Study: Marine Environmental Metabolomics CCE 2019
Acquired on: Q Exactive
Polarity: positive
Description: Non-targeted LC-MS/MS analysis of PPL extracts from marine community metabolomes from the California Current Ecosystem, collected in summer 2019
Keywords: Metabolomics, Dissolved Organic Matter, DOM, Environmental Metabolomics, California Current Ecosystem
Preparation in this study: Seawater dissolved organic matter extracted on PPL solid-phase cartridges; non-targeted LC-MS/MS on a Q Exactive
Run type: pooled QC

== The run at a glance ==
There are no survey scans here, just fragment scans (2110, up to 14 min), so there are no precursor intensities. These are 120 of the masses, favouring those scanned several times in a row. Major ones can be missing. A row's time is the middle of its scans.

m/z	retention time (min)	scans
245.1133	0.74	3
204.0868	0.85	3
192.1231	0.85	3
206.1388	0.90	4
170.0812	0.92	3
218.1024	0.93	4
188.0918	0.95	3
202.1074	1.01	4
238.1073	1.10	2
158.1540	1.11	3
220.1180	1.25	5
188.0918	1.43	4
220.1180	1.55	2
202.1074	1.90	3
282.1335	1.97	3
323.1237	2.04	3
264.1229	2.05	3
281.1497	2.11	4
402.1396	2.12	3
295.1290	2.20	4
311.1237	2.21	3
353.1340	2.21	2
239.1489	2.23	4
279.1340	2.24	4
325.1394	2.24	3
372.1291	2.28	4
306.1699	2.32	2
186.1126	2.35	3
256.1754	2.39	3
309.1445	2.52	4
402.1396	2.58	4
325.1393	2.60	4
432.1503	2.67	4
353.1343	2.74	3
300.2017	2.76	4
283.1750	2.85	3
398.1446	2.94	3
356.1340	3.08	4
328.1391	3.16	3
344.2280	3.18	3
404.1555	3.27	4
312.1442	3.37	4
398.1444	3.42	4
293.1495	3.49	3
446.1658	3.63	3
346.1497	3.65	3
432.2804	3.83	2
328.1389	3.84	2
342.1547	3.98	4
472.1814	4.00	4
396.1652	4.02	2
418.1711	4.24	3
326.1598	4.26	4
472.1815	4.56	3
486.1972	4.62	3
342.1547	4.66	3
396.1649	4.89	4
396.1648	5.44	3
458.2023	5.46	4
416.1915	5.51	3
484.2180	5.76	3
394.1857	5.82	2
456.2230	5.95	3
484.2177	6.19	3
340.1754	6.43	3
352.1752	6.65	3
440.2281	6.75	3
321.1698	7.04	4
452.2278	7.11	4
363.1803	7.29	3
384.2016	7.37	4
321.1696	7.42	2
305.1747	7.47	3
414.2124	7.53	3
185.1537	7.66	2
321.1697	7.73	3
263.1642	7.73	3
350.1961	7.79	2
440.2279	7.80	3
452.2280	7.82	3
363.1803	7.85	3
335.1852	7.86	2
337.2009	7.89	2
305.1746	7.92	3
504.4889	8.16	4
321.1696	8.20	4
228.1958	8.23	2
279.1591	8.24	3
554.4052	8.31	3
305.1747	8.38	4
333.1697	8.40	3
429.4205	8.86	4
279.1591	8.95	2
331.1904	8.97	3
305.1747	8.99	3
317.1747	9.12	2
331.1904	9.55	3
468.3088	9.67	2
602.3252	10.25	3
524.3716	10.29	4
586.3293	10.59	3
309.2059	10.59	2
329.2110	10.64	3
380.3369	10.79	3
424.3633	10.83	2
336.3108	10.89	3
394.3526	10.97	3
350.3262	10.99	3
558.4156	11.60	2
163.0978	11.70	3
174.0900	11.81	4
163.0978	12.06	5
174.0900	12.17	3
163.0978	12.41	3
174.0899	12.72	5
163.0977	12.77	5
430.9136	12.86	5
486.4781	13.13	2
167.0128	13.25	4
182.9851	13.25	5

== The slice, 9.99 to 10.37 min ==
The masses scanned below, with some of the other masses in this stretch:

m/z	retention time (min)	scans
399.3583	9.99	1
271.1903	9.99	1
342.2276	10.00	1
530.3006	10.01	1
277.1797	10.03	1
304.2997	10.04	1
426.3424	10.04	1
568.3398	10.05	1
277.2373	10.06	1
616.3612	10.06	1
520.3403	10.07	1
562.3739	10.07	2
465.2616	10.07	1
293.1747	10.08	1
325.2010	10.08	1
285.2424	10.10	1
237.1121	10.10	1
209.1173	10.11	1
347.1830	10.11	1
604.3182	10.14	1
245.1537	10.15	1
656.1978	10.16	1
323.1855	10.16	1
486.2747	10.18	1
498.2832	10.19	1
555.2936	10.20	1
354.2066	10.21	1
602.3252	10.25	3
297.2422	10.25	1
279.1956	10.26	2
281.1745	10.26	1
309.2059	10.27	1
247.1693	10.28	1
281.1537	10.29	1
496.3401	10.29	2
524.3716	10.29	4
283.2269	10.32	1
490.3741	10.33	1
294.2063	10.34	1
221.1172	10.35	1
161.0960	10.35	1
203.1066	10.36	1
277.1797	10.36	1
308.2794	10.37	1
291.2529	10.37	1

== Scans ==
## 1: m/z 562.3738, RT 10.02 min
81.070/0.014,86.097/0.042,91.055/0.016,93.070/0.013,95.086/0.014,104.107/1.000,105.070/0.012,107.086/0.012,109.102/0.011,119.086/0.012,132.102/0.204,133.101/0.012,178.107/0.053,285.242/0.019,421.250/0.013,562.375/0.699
Tentatively LDGCC 22:6, CCC=CCC=CCC=CCC=CCC=CCC=CCCC(=O)OCC(O)COC(OCC[N+](C)(C)C)C(=O)[O-] or a related isomer (C32H51NO7, [M+H]+). Confidence 0.67. Likely class: Glycerolipids.
Peak assignments:
- m/z 86.097 C5H12N+
- m/z 104.107 C5H14NO+
- m/z 132.102 C6H14NO2+
- m/z 178.107 C7H16NO4+
- m/z 562.375 C32H52NO7+ precursor

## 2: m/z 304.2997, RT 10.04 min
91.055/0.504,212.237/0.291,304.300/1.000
[M]+ of C21H38N: Benzododecinium, CCCCCCCCCCCC[N+](C)(C)Cc1ccccc1, or an isomer much like it. Confidence 0.97. Likely class: Benzene and substituted derivatives.
Peak assignments:
- m/z 91.055 C7H7+
- m/z 212.237 C14H30N+ (loss of C7H8)
- m/z 304.300 C21H38N+ precursor

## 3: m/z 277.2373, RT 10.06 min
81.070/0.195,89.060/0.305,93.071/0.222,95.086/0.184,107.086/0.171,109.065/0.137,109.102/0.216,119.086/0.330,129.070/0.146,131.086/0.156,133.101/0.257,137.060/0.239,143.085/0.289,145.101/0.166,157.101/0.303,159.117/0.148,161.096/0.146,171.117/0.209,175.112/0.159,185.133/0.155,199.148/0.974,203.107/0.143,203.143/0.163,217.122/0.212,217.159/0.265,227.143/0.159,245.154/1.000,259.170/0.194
Composition C15H33O4+; not identified further. This scan alone may not settle the call. Much of the strong signal is not assigned to this ion.

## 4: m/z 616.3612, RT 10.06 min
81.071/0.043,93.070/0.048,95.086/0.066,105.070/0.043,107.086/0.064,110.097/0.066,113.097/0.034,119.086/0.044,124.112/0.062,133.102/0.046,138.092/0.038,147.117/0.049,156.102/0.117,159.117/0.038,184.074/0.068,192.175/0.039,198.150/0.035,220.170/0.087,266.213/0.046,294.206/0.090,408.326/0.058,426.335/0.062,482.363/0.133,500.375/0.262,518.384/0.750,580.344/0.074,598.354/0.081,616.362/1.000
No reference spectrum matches. Formula: undetermined. Neutral losses: H2O to 598.354. Low-mass fragments fit 159.117 C12H15+, 156.102 C8H14NO2+, 138.092 C8H12NO+, 133.102 C10H13+, 124.112 C8H14N+, 119.086 C9H11+, 110.097 C7H12N+, 107.086 C8H11+, 105.070 C8H9+, 95.086 C7H11+, 93.070 C7H9+, 81.071 C6H9+.

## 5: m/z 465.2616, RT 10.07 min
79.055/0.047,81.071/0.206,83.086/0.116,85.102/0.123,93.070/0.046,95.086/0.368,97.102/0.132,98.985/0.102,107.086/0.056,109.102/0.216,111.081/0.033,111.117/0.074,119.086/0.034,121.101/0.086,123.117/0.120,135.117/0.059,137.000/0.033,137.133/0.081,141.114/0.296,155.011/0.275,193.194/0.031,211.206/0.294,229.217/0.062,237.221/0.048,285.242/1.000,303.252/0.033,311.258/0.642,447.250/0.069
A weak lead: LPG 16:1, C22H43O9P, [M+H-H2O]+. Confidence 0.56.
Peak assignments:
- m/z 79.055 C6H7+
- m/z 81.071 C6H9+
- m/z 83.086 C6H11+
- m/z 85.102 C6H13+
- m/z 93.070 C7H9+
- m/z 95.086 C7H11+
- m/z 97.102 C7H13+
- m/z 98.985 H4O4P+
- m/z 107.086 C8H11+
- m/z 109.102 C8H13+
- m/z 111.117 C8H15+
- m/z 121.101 C9H13+
- m/z 123.117 C9H15+
- m/z 135.117 C10H15+
- m/z 137.133 C10H17+
- m/z 155.011 C3H8O5P+
- m/z 211.206 C14H27O+
- m/z 229.217 C14H29O2+
- m/z 285.242 C17H33O3+ (loss of C5H9O5P)

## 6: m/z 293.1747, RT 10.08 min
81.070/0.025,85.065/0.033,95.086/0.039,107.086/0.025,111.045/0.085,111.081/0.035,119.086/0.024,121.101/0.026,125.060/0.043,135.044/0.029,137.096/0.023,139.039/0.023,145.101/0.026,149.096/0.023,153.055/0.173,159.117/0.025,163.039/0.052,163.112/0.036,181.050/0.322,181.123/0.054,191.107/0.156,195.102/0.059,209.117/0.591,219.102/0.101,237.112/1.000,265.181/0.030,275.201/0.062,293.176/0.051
C17H25O4+; most likely C17H24O4 as [M+H]+. No structure assigned. Confidence 0.82.
Peak assignments:
- m/z 111.045 C6H7O2+ (loss of C11H18O2)
- m/z 125.060 C7H9O2+ (loss of C10H16O2)
- m/z 153.055 C8H9O3+ (loss of C9H16O)
- m/z 163.039 C9H7O3+ (loss of C8H18O)
- m/z 181.050 C9H9O4+ (loss of C8H16)
- m/z 181.123 C11H17O2+ (loss of C6H8O2)
- m/z 191.107 C12H15O2+ (loss of C5H10O2)
- m/z 195.102 C11H15O3+ (loss of C6H10O)
- m/z 209.117 C12H17O3+ (loss of C5H8O)
- m/z 219.102 C13H15O3+ (loss of C4H10O)
- m/z 237.112 C13H17O4+ (loss of C4H8)
- m/z 293.176 C17H25O4+ precursor

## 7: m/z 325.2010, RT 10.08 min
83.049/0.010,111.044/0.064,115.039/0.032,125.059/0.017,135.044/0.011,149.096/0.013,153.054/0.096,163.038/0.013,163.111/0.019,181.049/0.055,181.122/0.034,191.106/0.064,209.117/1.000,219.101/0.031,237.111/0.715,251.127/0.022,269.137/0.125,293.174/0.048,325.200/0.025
Ion formula probably C18H29O5+. This scan alone may not settle the call.

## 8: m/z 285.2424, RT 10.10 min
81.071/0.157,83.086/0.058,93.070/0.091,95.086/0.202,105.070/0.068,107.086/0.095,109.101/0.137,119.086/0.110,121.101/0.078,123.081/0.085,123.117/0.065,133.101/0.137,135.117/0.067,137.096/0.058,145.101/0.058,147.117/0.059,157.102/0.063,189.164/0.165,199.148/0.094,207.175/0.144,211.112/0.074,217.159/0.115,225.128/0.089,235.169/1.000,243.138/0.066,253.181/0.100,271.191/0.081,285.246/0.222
Composition C17H33O3+; not identified further.

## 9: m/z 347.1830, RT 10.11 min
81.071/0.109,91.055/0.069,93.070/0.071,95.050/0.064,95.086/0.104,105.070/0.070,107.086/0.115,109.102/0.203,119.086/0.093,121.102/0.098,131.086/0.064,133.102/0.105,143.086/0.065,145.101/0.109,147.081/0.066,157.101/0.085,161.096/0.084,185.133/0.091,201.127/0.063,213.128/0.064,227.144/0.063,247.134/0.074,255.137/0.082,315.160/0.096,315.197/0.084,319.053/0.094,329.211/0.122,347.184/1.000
Ion formula probably C18H28NaO5+. Confidence 0.75.
Peak assignments:
- m/z 81.071 C6H9+
- m/z 91.055 C7H7+
- m/z 93.070 C7H9+
- m/z 95.050 C6H7O+
- m/z 95.086 C7H11+
- m/z 105.070 C8H9+
- m/z 107.086 C8H11+
- m/z 109.102 C8H13+
- m/z 119.086 C9H11+
- m/z 121.102 C9H13+
- m/z 131.086 C10H11+
- m/z 133.102 C10H13+
- m/z 143.086 C11H11+
- m/z 145.101 C11H13+
- m/z 147.081 C10H11O+
- m/z 157.101 C12H13+
- m/z 161.096 C11H13O+ (loss of C7H15NaO4)
- m/z 185.133 C14H17+
- m/z 201.127 C14H17O+
- m/z 213.128 C15H17O+
- m/z 227.144 C16H19O+
- m/z 247.134 C15H19O3+
- m/z 255.137 C15H20NaO2+ (loss of C3H8O3)
- m/z 347.184 C18H28NaO5+ precursor

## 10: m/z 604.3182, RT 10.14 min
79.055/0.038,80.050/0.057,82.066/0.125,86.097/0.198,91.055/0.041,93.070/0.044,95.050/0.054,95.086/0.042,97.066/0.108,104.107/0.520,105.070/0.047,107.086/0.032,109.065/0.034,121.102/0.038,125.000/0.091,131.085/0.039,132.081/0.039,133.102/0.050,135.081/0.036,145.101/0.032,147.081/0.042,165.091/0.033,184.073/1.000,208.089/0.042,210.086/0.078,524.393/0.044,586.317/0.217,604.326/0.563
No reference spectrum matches. Formula: undetermined. Low-mass fragments fit 104.107 C5H14NO+, 97.066 C6H9O+, 95.050 C6H7O+, 86.097 C5H12N+, 82.066 C5H8N+, 80.050 C5H6N+. Possible markers: 104.107 (choline).

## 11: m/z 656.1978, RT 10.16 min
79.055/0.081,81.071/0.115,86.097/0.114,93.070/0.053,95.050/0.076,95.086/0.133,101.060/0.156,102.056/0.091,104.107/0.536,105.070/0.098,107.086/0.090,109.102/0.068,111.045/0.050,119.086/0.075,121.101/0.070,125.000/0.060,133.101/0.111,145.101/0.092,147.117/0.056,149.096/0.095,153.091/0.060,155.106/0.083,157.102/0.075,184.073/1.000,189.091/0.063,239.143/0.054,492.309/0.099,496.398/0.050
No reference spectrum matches. Formula: undetermined. Low-mass fragments fit 157.102 C12H13+, 133.101 C10H13+, 121.101 C9H13+, 119.086 C9H11+, 109.102 C8H13+, 107.086 C8H11+, 105.070 C8H9+, 104.107 C5H14NO+, 102.056 C4H8NO2+, 101.060 C5H9O2+, 95.086 C7H11+, 95.050 C6H7O+, 93.070 C7H9+, 81.071 C6H9+. Possible markers: 104.107 (choline).

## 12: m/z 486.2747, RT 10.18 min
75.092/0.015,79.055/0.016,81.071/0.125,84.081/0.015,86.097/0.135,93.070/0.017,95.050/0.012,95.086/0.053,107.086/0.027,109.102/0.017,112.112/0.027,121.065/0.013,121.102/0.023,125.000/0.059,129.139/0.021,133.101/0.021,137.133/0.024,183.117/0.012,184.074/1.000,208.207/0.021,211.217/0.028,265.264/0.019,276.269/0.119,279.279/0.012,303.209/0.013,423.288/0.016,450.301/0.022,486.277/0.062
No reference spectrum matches. Formula: undetermined. Low-mass fragments fit 95.086 C7H11+, 86.097 C5H12N+, 81.071 C6H9+.

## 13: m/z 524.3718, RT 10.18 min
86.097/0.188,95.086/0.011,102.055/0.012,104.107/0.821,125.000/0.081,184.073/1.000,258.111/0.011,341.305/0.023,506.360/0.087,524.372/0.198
[M+H]+ of LPC 18:0, C26H54NO7P (rule-based lipid annotation).
Peak assignments:
- m/z 86.097 C5H12N+
- m/z 104.107 C5H14NO+
- m/z 125.000 C2H6O4P+
- m/z 184.073 C5H15NO4P+
- m/z 524.372 C26H55NO7P+ precursor

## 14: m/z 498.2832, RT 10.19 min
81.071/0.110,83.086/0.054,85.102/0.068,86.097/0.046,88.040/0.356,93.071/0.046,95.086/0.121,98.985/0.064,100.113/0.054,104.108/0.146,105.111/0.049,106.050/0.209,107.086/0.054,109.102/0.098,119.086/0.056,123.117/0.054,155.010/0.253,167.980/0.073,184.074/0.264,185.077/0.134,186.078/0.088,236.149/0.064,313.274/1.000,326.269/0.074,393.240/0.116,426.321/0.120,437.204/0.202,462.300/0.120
Composition C22H45NO9P+; not identified further.

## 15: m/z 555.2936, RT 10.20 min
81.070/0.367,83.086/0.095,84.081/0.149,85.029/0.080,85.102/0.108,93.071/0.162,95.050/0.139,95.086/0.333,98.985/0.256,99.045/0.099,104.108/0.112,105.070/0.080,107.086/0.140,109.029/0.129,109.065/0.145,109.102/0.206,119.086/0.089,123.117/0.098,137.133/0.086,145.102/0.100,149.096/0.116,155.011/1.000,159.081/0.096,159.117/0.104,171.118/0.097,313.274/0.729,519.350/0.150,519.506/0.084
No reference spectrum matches. Formula: undetermined. Low-mass fragments fit 171.118 C13H15+, 159.117 C12H15+, 159.081 C11H11O+, 145.102 C11H13+, 137.133 C10H17+, 123.117 C9H15+, 119.086 C9H11+, 109.102 C8H13+, 109.065 C7H9O+, 109.029 C6H5O2+, 107.086 C8H11+, 105.070 C8H9+, 104.108 C5H14NO+, 95.086 C7H11+, 95.050 C6H7O+, 93.071 C7H9+, 85.102 C6H13+, 85.029 C4H5O2+, 84.081 C5H10N+, 83.086 C6H11+, 81.070 C6H9+.

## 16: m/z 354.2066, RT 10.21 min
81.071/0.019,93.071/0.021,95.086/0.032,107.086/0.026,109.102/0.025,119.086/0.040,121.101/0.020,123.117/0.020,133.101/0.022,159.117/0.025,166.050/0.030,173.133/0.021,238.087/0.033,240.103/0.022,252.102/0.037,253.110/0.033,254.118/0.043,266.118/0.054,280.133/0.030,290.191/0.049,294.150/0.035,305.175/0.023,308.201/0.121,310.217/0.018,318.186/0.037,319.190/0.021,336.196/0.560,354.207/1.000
Composition C22H28NO3+; not identified further.

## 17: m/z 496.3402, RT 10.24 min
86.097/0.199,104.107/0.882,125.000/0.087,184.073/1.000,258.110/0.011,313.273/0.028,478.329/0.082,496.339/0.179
Level 3: LPC 16:0 | C24H50NO7P | [M+H]+.
Peak assignments:
- m/z 86.097 C5H12N+
- m/z 104.107 C5H14NO+
- m/z 125.000 C2H6O4P+
- m/z 184.073 C5H15NO4P+
- m/z 496.339 C24H51NO7P+ precursor

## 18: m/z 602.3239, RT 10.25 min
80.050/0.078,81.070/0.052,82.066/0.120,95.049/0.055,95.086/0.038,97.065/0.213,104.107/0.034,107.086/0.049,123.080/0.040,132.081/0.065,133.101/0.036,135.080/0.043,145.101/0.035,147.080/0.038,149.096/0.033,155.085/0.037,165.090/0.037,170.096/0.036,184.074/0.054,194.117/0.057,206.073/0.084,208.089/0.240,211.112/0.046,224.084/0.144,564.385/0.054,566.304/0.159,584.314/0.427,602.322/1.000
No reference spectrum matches. Formula: undetermined. Neutral losses: H2O to 584.314, 2 H2O to 566.304. Low-mass fragments fit 132.081 C9H10N+, 107.086 C8H11+, 104.107 C5H14NO+, 97.065 C6H9O+, 95.086 C7H11+, 95.049 C6H7O+, 82.066 C5H8N+, 81.070 C6H9+, 80.050 C5H6N+.

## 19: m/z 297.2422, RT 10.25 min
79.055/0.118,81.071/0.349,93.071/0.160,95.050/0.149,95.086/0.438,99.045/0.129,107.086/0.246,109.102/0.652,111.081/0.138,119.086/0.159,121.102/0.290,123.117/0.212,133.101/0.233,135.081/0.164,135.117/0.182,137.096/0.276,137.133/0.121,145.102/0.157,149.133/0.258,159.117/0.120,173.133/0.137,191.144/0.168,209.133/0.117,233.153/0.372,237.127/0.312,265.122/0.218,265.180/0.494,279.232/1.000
Composition C18H33O3+; not identified further. Confidence 1.00.
Peak assignments:
- m/z 79.055 C6H7+
- m/z 81.071 C6H9+
- m/z 93.071 C7H9+
- m/z 95.050 C6H7O+
- m/z 95.086 C7H11+
- m/z 99.045 C5H7O2+ (loss of C13H26O)
- m/z 107.086 C8H11+ (loss of C10H22O3)
- m/z 109.102 C8H13+ (loss of C10H20O3)
- m/z 111.081 C7H11O+ (loss of C11H22O2)
- m/z 119.086 C9H11+
- m/z 121.102 C9H13+ (loss of C9H20O3)
- m/z 123.117 C9H15+ (loss of C9H18O3)
- m/z 133.101 C10H13+
- m/z 135.081 C9H11O+
- m/z 135.117 C10H15+ (loss of C8H18O3)
- m/z 137.096 C9H13O+ (loss of C9H20O2)
- m/z 137.133 C10H17+ (loss of C8H16O3)
- m/z 145.102 C11H13+
- m/z 149.133 C11H17+ (loss of C7H16O3)
- m/z 159.117 C12H15+

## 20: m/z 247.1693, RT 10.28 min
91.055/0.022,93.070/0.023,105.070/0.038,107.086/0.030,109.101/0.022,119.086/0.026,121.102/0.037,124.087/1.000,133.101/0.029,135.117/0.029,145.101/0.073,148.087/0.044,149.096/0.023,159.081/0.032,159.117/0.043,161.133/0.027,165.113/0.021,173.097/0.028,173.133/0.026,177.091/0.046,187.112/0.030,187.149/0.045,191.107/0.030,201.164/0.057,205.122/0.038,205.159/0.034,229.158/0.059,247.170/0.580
Composition C16H23O2+; not identified further.

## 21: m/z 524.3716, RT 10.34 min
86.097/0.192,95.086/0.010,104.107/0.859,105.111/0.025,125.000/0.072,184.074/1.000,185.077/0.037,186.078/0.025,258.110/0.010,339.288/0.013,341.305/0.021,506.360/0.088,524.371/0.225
Fragments are those of a lysophosphatidylcholine. Mass fits LPC 18:0, C26H54NO7P, as [M+H]+.
Peak assignments:
- m/z 86.097 C5H12N+
- m/z 104.107 C5H14NO+
- m/z 125.000 C2H6O4P+
- m/z 184.074 C5H15NO4P+
- m/z 524.371 C26H55NO7P+ precursor

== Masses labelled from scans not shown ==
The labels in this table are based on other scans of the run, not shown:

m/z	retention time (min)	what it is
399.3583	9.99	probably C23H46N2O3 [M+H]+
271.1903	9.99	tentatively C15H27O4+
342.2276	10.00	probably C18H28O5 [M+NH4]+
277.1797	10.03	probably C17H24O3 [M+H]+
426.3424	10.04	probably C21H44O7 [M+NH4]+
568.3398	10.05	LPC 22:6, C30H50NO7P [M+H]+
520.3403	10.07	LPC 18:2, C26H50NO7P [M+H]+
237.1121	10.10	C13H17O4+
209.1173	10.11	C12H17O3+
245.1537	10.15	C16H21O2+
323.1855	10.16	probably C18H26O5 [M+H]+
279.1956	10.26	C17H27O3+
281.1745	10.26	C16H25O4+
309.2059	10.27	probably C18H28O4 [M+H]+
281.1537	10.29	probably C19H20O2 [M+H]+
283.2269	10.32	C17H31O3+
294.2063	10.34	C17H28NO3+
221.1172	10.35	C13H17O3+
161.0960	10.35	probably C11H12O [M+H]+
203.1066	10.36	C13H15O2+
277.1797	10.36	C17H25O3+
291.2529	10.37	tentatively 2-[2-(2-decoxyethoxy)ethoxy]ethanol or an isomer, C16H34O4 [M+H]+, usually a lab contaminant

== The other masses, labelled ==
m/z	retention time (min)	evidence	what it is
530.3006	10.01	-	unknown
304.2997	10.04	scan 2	Benzododecinium or an isomer, C21H38N [M]+, usually a lab contaminant
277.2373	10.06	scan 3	probably C15H33O4+ (the spectrum may be mixed)
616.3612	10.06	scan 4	unknown
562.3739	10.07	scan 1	tentatively LDGCC 22:6 or an isomer, C32H51NO7 [M+H]+
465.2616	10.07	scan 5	tentatively LPG 16:1, C22H43O9P [M+H-H2O]+
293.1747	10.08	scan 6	probably C17H24O4 [M+H]+
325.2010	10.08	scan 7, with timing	probably [M+H]+ of the molecule that gives 342.2276 (C18H28O5)
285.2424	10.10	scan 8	probably C17H33O3+
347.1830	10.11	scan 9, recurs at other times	tentatively C18H28NaO5+ (perhaps background, or a peak's tail)
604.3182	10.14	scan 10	unknown
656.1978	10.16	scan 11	unknown
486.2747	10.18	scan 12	unknown
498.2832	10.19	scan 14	probably C22H45NO9P+
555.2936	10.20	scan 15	unknown
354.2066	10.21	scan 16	probably C22H28NO3+
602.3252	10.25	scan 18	unknown
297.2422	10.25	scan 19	C18H33O3+
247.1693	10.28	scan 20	probably C16H23O2+
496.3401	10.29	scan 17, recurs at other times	LPC 16:0, C24H50NO7P [M+H]+ (perhaps background, or a peak's tail)
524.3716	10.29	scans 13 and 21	LPC 18:0, C26H54NO7P [M+H]+
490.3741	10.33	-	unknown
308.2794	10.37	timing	probably [M+NH4]+ of the molecule that gives 291.2529 (tentatively 2-[2-(2-decoxyethoxy)ethoxy]ethanol or an isomer), usually a lab contaminant

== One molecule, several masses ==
- At 10.00 min, 2 masses probably come from one molecule, C18H28O5: 342.2276 [M+NH4]+ and 325.2010 [M+H]+.
- At 10.37 min, 2 masses probably come from one molecule, tentatively 2-[2-(2-decoxyethoxy)ethoxy]ethanol or an isomer (C16H34O4), usually a lab contaminant: 291.2529 [M+H]+ and 308.2794 [M+NH4]+.